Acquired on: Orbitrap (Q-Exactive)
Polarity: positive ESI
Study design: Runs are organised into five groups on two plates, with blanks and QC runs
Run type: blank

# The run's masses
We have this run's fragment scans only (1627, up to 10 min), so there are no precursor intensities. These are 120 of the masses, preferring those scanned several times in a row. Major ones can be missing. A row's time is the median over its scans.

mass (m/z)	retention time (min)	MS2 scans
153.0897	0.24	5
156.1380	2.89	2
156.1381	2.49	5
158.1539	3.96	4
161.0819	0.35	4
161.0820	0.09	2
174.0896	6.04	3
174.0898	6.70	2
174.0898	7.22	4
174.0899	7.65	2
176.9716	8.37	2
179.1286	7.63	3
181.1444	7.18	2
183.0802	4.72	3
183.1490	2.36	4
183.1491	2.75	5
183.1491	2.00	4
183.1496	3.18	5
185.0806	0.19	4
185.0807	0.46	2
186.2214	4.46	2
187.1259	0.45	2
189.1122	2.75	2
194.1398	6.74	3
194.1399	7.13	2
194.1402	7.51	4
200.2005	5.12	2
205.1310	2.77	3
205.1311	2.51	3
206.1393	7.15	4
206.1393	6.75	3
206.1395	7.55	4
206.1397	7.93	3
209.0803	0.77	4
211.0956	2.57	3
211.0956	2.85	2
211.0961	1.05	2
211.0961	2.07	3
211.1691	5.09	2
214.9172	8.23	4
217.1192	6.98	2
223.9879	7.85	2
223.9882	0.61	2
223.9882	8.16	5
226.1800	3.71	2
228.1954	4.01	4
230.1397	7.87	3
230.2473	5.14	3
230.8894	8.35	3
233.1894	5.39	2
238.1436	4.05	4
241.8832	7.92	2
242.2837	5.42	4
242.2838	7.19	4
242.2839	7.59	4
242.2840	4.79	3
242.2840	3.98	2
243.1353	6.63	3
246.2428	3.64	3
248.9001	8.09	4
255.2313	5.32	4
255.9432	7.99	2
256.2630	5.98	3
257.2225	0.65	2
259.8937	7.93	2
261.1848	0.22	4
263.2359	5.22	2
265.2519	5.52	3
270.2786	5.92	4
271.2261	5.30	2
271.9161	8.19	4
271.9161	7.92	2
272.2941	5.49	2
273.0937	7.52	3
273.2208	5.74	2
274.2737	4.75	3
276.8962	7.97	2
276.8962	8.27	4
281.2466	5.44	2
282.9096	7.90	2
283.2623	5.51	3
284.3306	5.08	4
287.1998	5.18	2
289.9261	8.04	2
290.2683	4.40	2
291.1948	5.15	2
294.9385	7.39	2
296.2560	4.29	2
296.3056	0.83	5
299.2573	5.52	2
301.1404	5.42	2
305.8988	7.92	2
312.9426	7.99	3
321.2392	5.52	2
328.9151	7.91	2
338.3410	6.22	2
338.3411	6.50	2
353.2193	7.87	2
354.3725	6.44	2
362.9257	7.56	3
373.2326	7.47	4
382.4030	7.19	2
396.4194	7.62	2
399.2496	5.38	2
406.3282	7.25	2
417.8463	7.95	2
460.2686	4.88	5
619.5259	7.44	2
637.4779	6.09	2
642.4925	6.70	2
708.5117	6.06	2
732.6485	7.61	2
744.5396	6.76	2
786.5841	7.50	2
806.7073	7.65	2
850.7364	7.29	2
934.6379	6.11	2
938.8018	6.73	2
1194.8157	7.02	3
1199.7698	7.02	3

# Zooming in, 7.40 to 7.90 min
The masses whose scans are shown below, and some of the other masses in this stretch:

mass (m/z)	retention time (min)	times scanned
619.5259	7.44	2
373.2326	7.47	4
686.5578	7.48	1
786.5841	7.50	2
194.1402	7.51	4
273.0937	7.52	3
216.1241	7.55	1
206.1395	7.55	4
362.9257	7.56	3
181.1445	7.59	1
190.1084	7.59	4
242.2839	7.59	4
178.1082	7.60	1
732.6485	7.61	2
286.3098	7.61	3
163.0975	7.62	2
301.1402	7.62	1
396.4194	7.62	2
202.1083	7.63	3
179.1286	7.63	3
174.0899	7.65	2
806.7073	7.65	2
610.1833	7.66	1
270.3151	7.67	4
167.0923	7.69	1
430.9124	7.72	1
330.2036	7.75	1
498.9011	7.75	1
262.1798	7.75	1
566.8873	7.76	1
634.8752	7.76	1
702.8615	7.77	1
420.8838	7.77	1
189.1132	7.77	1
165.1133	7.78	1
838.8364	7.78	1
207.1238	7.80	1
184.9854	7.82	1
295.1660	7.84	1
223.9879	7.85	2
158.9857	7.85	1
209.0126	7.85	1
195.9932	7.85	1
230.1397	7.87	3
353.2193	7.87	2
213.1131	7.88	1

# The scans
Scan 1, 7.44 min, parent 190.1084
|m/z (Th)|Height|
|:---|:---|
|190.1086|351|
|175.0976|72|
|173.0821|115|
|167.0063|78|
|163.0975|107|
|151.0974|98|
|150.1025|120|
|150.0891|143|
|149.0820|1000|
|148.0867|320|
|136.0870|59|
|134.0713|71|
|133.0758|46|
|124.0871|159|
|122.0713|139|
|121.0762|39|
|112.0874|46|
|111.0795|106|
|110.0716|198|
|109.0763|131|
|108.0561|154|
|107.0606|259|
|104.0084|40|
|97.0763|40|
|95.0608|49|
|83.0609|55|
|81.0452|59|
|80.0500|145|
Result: Ion formula C9H12N5+; adduct and structure open. Confidence 0.97.
Assigned peaks: 190.1086 C9H12N5+ precursor | 173.0821 C9H9N4+ | 163.0975 C8H11N4+ | 151.0974 C7H11N4+ | 150.1025 C8H12N3+ | 149.0820 C7H9N4+ | 148.0867 C8H10N3+ | 136.0870 C7H10N3+ | 134.0713 C7H8N3+ | 133.0758 C8H9N2+ | 124.0871 C6H10N3+ | 122.0713 C6H8N3+ | 112.0874 C5H10N3+ | 110.0716 C5H8N3+ | 109.0763 C6H9N2+ | 108.0561 C5H6N3+ | 107.0606 C6H7N2+ | 95.0608 C5H7N2+ | 83.0609 C4H7N2+ | 81.0452 C4H5N2+ | 80.0500 C5H6N+

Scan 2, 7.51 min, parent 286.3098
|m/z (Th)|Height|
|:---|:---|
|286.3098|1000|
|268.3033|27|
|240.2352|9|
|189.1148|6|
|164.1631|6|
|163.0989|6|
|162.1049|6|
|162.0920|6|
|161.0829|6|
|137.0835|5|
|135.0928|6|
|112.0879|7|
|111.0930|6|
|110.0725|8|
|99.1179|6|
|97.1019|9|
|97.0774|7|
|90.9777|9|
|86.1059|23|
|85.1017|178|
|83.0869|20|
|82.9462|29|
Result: Ion formula C18H40NO+; adduct and structure open. Confidence 0.99.
Assigned peaks: 286.3098 C18H40NO+ precursor | 97.1019 C7H13+ | 85.1017 C6H13+

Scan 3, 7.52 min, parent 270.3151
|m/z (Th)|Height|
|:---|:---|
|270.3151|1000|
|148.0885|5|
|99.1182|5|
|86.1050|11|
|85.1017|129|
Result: Ion formula C18H40N+; adduct and structure open. Confidence 1.00.
Assigned peaks: 270.3151 C18H40N+ precursor | 85.1017 C6H13+

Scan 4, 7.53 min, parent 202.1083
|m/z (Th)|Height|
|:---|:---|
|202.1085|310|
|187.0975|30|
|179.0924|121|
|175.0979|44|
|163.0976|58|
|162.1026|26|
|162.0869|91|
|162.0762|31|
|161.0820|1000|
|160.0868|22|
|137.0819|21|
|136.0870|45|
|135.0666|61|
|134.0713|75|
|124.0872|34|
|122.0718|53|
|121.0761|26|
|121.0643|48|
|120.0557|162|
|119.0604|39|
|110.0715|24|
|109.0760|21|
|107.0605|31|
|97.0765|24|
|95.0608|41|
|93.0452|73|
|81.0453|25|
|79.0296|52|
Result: Ion formula C10H12N5+; adduct and structure open. Confidence 0.99.
Assigned peaks: 202.1085 C10H12N5+ precursor | 175.0979 C9H11N4+ | 163.0976 C8H11N4+ | 161.0820 C8H9N4+ | 136.0870 C7H10N3+ | 135.0666 C6H7N4+ | 134.0713 C7H8N3+ | 122.0718 C6H8N3+ | 120.0557 C6H6N3+ | 95.0608 C5H7N2+ | 93.0452 C5H5N2+ | 79.0296 C4H3N2+

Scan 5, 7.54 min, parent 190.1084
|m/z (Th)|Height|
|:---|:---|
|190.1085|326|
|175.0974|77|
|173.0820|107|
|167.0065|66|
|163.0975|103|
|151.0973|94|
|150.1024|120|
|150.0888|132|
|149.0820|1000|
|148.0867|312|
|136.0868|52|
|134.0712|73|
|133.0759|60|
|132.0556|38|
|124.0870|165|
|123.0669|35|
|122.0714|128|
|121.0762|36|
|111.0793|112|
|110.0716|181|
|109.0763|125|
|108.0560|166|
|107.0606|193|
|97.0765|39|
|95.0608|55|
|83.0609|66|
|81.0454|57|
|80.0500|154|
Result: Ion formula C9H12N5+; adduct and structure open. Confidence 0.97.
Assigned peaks: 190.1085 C9H12N5+ precursor | 173.0820 C9H9N4+ | 163.0975 C8H11N4+ | 151.0973 C7H11N4+ | 150.1024 C8H12N3+ | 149.0820 C7H9N4+ | 148.0867 C8H10N3+ | 136.0868 C7H10N3+ | 134.0712 C7H8N3+ | 133.0759 C8H9N2+ | 124.0870 C6H10N3+ | 122.0714 C6H8N3+ | 110.0716 C5H8N3+ | 109.0763 C6H9N2+ | 108.0560 C5H6N3+ | 107.0606 C6H7N2+ | 95.0608 C5H7N2+ | 83.0609 C4H7N2+ | 81.0454 C4H5N2+ | 80.0500 C5H6N+

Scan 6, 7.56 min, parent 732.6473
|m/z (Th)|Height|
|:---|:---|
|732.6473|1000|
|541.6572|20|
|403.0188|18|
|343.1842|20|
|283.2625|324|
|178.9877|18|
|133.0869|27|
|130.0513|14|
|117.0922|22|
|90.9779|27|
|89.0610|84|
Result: By mass alone: 133.0869 C6H13O3+. Candidate ion formulas, none certain: C46H86NO5+, score 0.20. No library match.

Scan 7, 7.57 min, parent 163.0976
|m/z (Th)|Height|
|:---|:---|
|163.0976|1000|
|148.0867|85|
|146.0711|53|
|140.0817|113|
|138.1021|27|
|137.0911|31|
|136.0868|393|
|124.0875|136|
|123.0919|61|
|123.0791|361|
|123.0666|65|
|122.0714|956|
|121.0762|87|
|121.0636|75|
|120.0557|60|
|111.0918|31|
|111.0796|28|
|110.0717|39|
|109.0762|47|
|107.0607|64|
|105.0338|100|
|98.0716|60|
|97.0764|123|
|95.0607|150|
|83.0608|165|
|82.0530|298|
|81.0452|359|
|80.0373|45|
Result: Ion formula C8H11N4+; adduct and structure open. Confidence 1.00.
Assigned peaks: 163.0976 C8H11N4+ precursor | 146.0711 C8H8N3+ | 136.0868 C7H10N3+ | 124.0875 C6H10N3+ | 123.0919 C7H11N2+ | 123.0791 C6H9N3+• | 123.0666 C5H7N4+ | 122.0714 C6H8N3+ | 121.0762 C7H9N2+ | 120.0557 C6H6N3+ | 110.0717 C5H8N3+ | 109.0762 C6H9N2+ | 107.0607 C6H7N2+ | 98.0716 C4H8N3+ | 97.0764 C5H9N2+ | 95.0607 C5H7N2+ | 83.0608 C4H7N2+ | 81.0452 C4H5N2+

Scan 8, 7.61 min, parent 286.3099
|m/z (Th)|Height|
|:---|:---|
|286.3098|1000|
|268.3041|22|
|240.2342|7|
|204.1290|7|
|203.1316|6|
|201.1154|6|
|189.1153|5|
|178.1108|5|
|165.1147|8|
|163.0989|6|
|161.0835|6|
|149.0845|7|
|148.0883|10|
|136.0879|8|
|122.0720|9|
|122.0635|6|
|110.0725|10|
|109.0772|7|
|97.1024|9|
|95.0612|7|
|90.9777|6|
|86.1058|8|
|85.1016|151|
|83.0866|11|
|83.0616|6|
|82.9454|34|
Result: Ion formula C18H40NO+; adduct and structure open. Confidence 0.99.
Assigned peaks: 286.3098 C18H40NO+ precursor | 97.1024 C7H13+ | 85.1016 C6H13+ | 83.0866 C6H11+

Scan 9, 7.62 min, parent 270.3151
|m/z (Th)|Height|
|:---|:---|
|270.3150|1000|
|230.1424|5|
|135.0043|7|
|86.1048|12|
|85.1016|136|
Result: Ion formula C18H40N+; adduct and structure open. Confidence 1.00. Class: Organonitrogen compounds.
Assigned peaks: 270.3150 C18H40N+ precursor | 85.1016 C6H13+

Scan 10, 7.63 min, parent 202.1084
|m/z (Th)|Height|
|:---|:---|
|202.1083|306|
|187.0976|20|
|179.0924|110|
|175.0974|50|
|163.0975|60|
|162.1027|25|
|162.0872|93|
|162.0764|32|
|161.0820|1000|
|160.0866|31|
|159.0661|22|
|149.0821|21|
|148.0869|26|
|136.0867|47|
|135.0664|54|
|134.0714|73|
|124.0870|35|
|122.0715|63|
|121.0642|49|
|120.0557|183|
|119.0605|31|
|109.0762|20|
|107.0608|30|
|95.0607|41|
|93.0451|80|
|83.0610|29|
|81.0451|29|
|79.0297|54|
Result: Ion formula C10H12N5+; adduct and structure open. Confidence 0.99.
Assigned peaks: 202.1083 C10H12N5+ precursor | 175.0974 C9H11N4+ | 163.0975 C8H11N4+ | 161.0820 C8H9N4+ | 136.0867 C7H10N3+ | 135.0664 C6H7N4+ | 134.0714 C7H8N3+ | 122.0715 C6H8N3+ | 120.0557 C6H6N3+ | 95.0607 C5H7N2+ | 93.0451 C5H5N2+ | 79.0297 C4H3N2+

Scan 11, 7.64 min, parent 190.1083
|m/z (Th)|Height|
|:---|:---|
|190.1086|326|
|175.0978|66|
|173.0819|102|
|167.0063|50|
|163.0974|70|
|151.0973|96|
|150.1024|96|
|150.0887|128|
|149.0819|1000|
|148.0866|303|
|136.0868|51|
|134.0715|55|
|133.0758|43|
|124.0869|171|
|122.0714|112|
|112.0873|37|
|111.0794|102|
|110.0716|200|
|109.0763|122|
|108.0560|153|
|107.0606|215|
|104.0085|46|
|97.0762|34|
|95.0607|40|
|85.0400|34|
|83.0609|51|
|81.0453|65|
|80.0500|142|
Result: Ion formula C9H12N5+; adduct and structure open. Confidence 0.97.
Assigned peaks: 190.1086 C9H12N5+ precursor | 173.0819 C9H9N4+ | 163.0974 C8H11N4+ | 151.0973 C7H11N4+ | 150.1024 C8H12N3+ | 149.0819 C7H9N4+ | 148.0866 C8H10N3+ | 136.0868 C7H10N3+ | 134.0715 C7H8N3+ | 133.0758 C8H9N2+ | 124.0869 C6H10N3+ | 122.0714 C6H8N3+ | 110.0716 C5H8N3+ | 109.0763 C6H9N2+ | 108.0560 C5H6N3+ | 107.0606 C6H7N2+ | 95.0607 C5H7N2+ | 83.0609 C4H7N2+ | 81.0453 C4H5N2+ | 80.0500 C5H6N+

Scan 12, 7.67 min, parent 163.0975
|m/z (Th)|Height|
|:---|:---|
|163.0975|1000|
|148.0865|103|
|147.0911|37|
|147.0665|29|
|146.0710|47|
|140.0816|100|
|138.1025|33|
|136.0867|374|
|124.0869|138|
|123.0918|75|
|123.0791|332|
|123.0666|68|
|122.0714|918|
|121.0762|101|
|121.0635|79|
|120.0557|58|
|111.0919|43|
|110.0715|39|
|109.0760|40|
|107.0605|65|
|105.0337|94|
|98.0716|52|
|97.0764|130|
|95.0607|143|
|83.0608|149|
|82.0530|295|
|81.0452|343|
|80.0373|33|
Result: Ion formula C8H11N4+; adduct and structure open. Confidence 1.00.
Assigned peaks: 163.0975 C8H11N4+ precursor | 146.0710 C8H8N3+ | 136.0867 C7H10N3+ | 124.0869 C6H10N3+ | 123.0918 C7H11N2+ | 123.0791 C6H9N3+• | 123.0666 C5H7N4+ | 122.0714 C6H8N3+ | 121.0762 C7H9N2+ | 120.0557 C6H6N3+ | 110.0715 C5H8N3+ | 109.0760 C6H9N2+ | 107.0605 C6H7N2+ | 98.0716 C4H8N3+ | 97.0764 C5H9N2+ | 95.0607 C5H7N2+ | 83.0608 C4H7N2+ | 81.0452 C4H5N2+

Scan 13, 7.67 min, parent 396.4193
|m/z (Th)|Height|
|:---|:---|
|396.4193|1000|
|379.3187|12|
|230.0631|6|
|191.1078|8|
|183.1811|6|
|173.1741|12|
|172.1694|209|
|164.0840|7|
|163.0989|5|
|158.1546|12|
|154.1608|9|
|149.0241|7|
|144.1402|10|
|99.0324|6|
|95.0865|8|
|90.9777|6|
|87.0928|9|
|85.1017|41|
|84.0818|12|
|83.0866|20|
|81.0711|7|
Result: Tentatively N-hexadecyldecanamide, CCCCCCCCCCCCCCCCNC(=O)CCCCCCCCC or a related isomer (C26H53NO, [M+H]+). Confidence 0.52.
Assigned peaks: 396.4193 C26H54NO+ precursor | 172.1694 C10H22NO+ | 158.1546 C9H20NO+ | 85.1017 C6H13+ | 84.0818 C5H10N+ | 83.0866 C6H11+
Candidates for C26H53NO [M+H]+, with the chance of each: N-hexadecyldecanamide, CCCCCCCCCCCCCCCCNC(=O)CCCCCCCCC, p=21% | N,N-dimethyltetracosanamide, CCCCCCCCCCCCCCCCCCCCCCCC(=O)N(C)C, p=5% | amylamine-C21:0, CCCCCCCCCCCCCCCCCCCCC(=O)NCCCCC, p=3% | other, p=71%

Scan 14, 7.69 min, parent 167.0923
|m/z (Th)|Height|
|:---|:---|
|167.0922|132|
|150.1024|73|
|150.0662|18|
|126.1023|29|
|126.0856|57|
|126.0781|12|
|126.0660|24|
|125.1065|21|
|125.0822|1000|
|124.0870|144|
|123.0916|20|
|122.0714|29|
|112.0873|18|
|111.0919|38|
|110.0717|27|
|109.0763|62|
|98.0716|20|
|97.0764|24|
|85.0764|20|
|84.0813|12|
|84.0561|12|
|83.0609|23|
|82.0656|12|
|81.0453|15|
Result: C7H11N4O+; most likely C7H10N4O as [M+H]+. No structure assigned. Confidence 0.95. Class: Organonitrogen compounds.
Assigned peaks: 167.0922 C7H11N4O+ precursor | 125.0822 C5H9N4+ | 124.0870 C6H10N3+ | 109.0763 C6H9N2+
Candidates for C7H10N4O [M+H]+, with the chance of each: CC(=O)Nc1nc(C)nc(C)n1 (in silico), p=6% | CC(=O)Nc1nnc(C)c(C)n1 (in silico), p=5% | N-[6-(methylamino)pyrimidin-4-yl]acetamide, CNc1cc(NC(C)=O)ncn1, p=4% | other, p=85%

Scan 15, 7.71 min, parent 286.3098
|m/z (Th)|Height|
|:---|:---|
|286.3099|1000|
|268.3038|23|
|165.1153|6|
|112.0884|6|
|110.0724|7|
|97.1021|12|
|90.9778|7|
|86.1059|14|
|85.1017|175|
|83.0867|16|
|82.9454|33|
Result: Ion formula C18H40NO+; adduct and structure open. Confidence 0.99.
Assigned peaks: 286.3099 C18H40NO+ precursor | 97.1021 C7H13+ | 85.1017 C6H13+ | 83.0867 C6H11+

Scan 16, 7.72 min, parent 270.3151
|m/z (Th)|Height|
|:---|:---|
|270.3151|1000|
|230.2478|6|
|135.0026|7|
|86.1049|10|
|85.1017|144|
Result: Ion formula C18H40N+; adduct and structure open. Confidence 1.00.
Assigned peaks: 270.3151 C18H40N+ precursor | 85.1017 C6H13+

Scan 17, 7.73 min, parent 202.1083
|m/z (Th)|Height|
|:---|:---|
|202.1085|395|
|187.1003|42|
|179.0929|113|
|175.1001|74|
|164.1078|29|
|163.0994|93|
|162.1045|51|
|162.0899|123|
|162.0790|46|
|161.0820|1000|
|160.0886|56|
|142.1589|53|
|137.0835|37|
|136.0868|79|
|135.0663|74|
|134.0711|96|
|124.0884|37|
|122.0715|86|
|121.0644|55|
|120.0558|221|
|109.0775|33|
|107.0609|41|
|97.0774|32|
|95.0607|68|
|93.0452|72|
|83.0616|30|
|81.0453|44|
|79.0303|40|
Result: Ion formula C10H12N5+; adduct and structure open. Confidence 0.99.
Assigned peaks: 202.1085 C10H12N5+ precursor | 162.0899 C8H10N4+• | 161.0820 C8H9N4+ | 136.0868 C7H10N3+ | 135.0663 C6H7N4+ | 134.0711 C7H8N3+ | 122.0715 C6H8N3+ | 120.0558 C6H6N3+ | 107.0609 C6H7N2+ | 95.0607 C5H7N2+ | 93.0452 C5H5N2+ | 81.0453 C4H5N2+

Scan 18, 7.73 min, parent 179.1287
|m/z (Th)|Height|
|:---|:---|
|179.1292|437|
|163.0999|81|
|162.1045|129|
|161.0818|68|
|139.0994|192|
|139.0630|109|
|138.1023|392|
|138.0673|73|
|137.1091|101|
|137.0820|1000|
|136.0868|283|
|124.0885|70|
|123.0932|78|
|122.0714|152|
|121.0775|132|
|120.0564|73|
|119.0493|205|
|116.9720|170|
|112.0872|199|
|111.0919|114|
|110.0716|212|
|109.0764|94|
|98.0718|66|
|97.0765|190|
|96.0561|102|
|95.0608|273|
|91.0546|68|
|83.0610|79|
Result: Ion formula C9H15N4+; adduct and structure open. Confidence 1.00.
Assigned peaks: 179.1292 C9H15N4+ precursor | 138.1023 C7H12N3+ | 137.0820 C6H9N4+ | 136.0868 C7H10N3+ | 122.0714 C6H8N3+ | 120.0564 C6H6N3+ | 112.0872 C5H10N3+ | 111.0919 C6H11N2+ | 110.0716 C5H8N3+ | 109.0764 C6H9N2+ | 98.0718 C4H8N3+ | 97.0765 C5H9N2+ | 96.0561 C4H6N3+ | 95.0608 C5H7N2+ | 91.0546 C7H7+ | 83.0610 C4H7N2+

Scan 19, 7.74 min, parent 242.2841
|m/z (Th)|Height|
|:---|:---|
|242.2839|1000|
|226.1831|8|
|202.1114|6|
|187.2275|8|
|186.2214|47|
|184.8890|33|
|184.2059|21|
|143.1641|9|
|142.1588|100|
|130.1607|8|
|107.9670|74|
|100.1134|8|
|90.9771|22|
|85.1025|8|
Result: Ion formula C16H36N+; adduct and structure open. Confidence 0.97. Class: Organonitrogen compounds.
Assigned peaks: 242.2839 C16H36N+ precursor | 186.2214 C12H28N+ | 184.2059 C12H26N+ | 142.1588 C9H20N+

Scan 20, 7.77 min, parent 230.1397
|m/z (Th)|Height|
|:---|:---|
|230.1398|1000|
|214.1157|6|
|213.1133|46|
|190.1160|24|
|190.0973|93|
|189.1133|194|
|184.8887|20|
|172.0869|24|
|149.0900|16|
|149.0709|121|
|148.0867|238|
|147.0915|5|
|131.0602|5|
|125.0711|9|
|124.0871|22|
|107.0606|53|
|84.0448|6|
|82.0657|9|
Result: Ion formula C12H16N5+; adduct and structure open. Confidence 0.94.
Assigned peaks: 230.1398 C12H16N5+ precursor | 213.1133 C12H13N4+ | 189.1133 C10H13N4+ | 172.0869 C10H10N3+ | 149.0709 C6H7N5+• | 148.0867 C8H10N3+ | 124.0871 C6H10N3+ | 107.0606 C6H7N2+

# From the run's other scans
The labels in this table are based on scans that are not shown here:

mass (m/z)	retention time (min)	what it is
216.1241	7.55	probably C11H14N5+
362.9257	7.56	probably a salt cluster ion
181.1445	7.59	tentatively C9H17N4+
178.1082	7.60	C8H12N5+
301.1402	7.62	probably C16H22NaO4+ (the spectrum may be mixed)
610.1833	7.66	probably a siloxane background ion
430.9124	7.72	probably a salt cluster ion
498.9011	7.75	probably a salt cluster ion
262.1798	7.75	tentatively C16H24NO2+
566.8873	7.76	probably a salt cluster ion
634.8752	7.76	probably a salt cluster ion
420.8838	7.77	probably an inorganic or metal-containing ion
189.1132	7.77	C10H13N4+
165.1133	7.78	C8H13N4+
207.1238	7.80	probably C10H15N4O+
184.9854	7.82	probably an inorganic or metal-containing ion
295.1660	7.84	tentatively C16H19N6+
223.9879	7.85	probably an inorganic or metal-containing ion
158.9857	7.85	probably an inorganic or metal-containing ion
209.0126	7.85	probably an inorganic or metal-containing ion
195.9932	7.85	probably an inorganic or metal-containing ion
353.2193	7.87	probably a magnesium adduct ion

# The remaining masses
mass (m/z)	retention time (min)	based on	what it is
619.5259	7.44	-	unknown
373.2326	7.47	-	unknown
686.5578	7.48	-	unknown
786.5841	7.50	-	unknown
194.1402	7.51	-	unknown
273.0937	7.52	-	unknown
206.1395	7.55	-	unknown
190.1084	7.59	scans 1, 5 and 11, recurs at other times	C9H12N5+ (perhaps background, or a peak's tail)
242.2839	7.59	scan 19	C16H36N+
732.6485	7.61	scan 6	unknown
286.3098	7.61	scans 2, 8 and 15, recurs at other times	C18H40NO+ (perhaps background, or a peak's tail)
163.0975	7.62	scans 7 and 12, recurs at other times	C8H11N4+ (perhaps background, or a peak's tail)
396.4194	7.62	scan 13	tentatively N-hexadecyldecanamide or an isomer, C26H53NO [M+H]+
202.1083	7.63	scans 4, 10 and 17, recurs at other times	C10H12N5+ (perhaps background, or a peak's tail)
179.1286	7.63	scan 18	C9H15N4+
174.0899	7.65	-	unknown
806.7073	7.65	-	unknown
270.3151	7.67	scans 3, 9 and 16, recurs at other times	C18H40N+ (perhaps background, or a peak's tail)
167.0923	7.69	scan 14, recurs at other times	probably C7H10N4O [M+H]+ (perhaps background, or a peak's tail)
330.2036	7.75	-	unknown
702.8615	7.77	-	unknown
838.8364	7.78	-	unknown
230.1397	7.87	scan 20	C12H16N5+
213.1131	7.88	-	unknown